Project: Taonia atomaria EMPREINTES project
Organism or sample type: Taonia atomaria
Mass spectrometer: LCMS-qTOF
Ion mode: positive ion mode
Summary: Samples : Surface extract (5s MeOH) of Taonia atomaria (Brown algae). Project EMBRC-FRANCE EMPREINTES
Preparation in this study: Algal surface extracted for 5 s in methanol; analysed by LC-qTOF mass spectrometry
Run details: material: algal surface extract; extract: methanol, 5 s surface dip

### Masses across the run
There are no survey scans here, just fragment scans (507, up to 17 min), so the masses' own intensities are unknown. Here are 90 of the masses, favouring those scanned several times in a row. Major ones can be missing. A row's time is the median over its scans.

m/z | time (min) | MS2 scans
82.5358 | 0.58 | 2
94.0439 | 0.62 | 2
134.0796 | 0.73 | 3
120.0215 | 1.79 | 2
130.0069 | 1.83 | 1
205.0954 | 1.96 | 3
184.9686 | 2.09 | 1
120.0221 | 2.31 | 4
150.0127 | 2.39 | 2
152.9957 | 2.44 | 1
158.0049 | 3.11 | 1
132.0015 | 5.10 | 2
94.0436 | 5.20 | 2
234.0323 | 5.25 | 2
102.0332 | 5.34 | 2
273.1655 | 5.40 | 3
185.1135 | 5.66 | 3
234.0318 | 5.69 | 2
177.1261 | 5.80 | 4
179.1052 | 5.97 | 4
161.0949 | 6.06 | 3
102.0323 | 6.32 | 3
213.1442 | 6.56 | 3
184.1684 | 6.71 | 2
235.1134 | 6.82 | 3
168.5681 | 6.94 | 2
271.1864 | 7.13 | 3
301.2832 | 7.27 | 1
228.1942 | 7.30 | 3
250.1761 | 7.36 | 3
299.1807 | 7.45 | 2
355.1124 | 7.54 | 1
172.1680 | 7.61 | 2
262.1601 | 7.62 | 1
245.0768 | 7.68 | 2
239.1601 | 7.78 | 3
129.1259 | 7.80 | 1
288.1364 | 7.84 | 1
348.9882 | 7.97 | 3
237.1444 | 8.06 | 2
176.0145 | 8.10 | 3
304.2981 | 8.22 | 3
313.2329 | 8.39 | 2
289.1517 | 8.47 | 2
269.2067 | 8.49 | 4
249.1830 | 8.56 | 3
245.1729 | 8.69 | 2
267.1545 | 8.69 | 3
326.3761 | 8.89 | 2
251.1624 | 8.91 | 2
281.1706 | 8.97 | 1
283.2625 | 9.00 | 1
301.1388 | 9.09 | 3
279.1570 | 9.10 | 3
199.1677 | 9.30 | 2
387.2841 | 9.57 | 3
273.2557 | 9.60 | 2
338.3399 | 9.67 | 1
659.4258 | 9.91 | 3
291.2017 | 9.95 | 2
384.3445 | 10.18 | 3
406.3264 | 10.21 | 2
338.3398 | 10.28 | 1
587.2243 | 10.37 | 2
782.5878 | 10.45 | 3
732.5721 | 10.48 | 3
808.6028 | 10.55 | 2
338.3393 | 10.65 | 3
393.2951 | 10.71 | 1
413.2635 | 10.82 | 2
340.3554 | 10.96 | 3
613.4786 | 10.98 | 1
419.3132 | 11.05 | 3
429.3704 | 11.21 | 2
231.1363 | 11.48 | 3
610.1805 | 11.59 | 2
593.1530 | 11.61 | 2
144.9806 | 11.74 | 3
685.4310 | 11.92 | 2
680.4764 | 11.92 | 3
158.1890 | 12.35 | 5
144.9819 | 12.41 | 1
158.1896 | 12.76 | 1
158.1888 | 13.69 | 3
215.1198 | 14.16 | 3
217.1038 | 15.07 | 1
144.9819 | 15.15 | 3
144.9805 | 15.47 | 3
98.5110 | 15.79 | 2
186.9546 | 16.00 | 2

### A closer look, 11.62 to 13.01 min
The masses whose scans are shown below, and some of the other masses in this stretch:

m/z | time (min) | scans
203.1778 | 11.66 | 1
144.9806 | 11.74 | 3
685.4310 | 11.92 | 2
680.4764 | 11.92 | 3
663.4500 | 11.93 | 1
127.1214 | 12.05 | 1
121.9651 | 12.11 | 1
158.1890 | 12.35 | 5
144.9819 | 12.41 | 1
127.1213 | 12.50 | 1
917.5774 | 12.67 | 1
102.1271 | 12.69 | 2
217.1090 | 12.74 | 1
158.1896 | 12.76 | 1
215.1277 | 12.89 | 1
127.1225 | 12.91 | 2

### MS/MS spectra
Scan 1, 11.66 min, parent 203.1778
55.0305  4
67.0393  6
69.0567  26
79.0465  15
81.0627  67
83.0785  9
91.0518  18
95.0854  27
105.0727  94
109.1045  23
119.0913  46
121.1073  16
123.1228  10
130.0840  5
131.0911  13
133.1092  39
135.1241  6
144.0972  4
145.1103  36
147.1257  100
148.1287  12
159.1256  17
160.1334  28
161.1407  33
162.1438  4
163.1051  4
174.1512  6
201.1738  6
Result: Best ion formula, uncertain: C15H23+. A better scan would help confirm this. Some main peaks are unassigned, so the spectrum may be mixed.

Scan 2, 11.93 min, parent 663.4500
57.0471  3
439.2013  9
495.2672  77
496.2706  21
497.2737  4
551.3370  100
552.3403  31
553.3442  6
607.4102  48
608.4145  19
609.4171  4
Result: Best ion formula, uncertain: C42H64O4P+. Another ion of the same compound would help confirm this.

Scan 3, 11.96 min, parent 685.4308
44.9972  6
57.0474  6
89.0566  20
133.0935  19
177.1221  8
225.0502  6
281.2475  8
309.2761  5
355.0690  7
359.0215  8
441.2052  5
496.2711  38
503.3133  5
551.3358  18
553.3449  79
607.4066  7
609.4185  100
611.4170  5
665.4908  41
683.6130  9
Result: [M+Na]+ of C42H63O4P, probably Tris(2,4-di-tert-butylphenyl)phosphate, CC(C)(C)c1ccc(OP(=O)(Oc2ccc(C(C)(C)C)cc2C(C)(C)C)Oc2ccc(C(C)(C)C)cc2C(C)(C)C)c(C(C)(C)C)c1. (p = 0.73) Class: Organic phosphoric acids and derivatives. Another ion of the same compound would help confirm this.

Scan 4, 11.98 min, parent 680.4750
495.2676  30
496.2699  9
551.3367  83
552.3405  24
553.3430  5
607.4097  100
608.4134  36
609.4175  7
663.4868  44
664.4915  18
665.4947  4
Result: Comes out with scan 3, and the two masses fit one molecule, C42H63O4P, as [M+Na]+ there and [M+NH4]+ here. So this ion is probably C42H67NO4P+.

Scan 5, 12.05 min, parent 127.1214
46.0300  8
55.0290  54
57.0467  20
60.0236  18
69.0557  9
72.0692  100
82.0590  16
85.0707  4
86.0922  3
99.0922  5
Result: Likely formula C7H14N2 ([M+H]+, ion C7H15N2+). (p = 0.75).
Annotated peaks: 99.0922 C5H11N2+ (loss of C2H4); 55.0290 C2H3N2+ (loss of C5H12)

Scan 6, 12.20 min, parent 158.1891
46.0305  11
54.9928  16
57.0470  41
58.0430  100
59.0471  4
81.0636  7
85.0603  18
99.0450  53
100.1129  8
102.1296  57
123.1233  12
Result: Best ion formula, uncertain: C10H24N+. Some main peaks are unassigned, so the spectrum may be mixed.

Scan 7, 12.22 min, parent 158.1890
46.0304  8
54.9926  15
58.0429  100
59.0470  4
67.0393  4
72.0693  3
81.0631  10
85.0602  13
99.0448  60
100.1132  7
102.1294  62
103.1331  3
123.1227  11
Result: Best ion formula, uncertain: C10H24N+. Some main peaks are unassigned, so the spectrum may be mixed.

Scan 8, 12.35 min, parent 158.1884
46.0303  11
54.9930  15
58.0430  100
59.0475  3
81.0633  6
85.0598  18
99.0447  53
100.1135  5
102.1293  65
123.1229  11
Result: Best ion formula, uncertain: C10H24N+. Some main peaks are unassigned, so the spectrum may be mixed.

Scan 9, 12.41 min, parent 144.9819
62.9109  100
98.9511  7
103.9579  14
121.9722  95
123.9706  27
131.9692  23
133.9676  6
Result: Reads as inorganic or metal-containing ion. (p = 0.80)

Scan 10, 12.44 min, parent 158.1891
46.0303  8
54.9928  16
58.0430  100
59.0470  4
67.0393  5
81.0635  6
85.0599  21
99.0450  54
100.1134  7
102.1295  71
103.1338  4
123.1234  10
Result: Best ion formula, uncertain: C10H24N+. Some main peaks are unassigned, so the spectrum may be mixed.

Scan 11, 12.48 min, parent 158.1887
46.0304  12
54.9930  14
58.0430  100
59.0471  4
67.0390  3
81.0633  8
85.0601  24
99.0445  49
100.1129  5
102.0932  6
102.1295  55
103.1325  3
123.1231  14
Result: Best ion formula, uncertain: C10H24N+. Some main peaks are unassigned, so the spectrum may be mixed.

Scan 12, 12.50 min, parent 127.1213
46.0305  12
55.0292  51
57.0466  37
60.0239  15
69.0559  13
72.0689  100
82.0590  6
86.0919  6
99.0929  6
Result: Likely formula C7H14N2 ([M+H]+, ion C7H15N2+). (p = 0.75).
Annotated peaks: 99.0929 C5H11N2+ (loss of C2H4); 55.0292 C2H3N2+ (loss of C5H12)

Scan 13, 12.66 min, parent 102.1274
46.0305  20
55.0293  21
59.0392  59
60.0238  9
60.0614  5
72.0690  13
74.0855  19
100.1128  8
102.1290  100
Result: Best ion formula, uncertain: C6H16N+. A better scan would help confirm this. Some main peaks are unassigned, so the spectrum may be mixed.

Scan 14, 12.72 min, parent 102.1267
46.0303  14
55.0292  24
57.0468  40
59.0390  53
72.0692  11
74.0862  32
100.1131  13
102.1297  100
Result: Formula: undetermined. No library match.

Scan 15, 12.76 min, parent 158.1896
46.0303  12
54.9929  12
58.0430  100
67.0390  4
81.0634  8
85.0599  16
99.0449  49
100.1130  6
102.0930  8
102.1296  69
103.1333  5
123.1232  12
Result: Best ion formula, uncertain: C10H24N+. Some main peaks are unassigned, so the spectrum may be mixed.

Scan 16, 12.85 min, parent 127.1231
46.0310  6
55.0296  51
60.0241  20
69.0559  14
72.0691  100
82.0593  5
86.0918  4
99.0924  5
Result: Best ion formula, uncertain: C7H15N2+. (p = 0.67).
Annotated peaks: 99.0924 C5H11N2+ (loss of C2H4); 55.0296 C2H3N2+ (loss of C5H12)

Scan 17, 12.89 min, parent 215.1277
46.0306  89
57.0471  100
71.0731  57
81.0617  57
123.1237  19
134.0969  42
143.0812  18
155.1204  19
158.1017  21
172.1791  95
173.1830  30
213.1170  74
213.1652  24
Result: Small ions: 143.0812 C6H11N2O2+, 134.0969 C9H12N+. Formula: undetermined. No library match.

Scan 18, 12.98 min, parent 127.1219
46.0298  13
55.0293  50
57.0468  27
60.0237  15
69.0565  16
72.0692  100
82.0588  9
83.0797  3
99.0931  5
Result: Likely formula C7H14N2 ([M+H]+, ion C7H15N2+). (p = 0.75).
Annotated peaks: 55.0293 C2H3N2+ (loss of C5H12)

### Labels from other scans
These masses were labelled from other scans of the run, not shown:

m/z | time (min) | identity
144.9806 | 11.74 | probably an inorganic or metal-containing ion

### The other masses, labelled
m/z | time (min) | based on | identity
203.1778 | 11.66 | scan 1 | tentatively C15H23+ (the spectrum may be mixed)
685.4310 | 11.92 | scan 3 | likely Tris(2,4-di-tert-butylphenyl)phosphate, C42H63O4P [M+Na]+, usually a lab contaminant
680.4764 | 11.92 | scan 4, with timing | probably [M+NH4]+ of the molecule that gives 685.4310 (likely Tris(2,4-di-tert-butylphenyl)phosphate), usually a lab contaminant
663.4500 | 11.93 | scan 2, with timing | probably [M+H]+ of the molecule that gives 685.4310 (likely Tris(2,4-di-tert-butylphenyl)phosphate), usually a lab contaminant
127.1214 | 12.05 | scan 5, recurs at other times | probably C7H14N2 [M+H]+ (perhaps background, or a peak's tail)
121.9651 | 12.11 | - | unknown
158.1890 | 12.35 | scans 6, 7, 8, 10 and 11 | tentatively C10H24N+ (the spectrum may be mixed)
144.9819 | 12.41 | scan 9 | probably an inorganic or metal-containing ion
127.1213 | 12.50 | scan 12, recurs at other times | probably C7H14N2 [M+H]+ (perhaps background, or a peak's tail)
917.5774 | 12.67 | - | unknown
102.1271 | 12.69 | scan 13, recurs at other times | tentatively C6H16N+ (the spectrum may be mixed) (perhaps background, or a peak's tail)
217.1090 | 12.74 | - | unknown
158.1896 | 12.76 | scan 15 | tentatively C10H24N+ (the spectrum may be mixed)
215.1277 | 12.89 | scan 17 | unknown
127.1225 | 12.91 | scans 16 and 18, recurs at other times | probably C7H14N2 [M+H]+ (perhaps background, or a peak's tail)

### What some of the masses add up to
- At 11.92 min, 3 masses probably come from one molecule, likely Tris(2,4-di-tert-butylphenyl)phosphate (C42H63O4P), usually a lab contaminant: 685.4310 [M+Na]+, 663.4500 [M+H]+ and 680.4764 [M+NH4]+.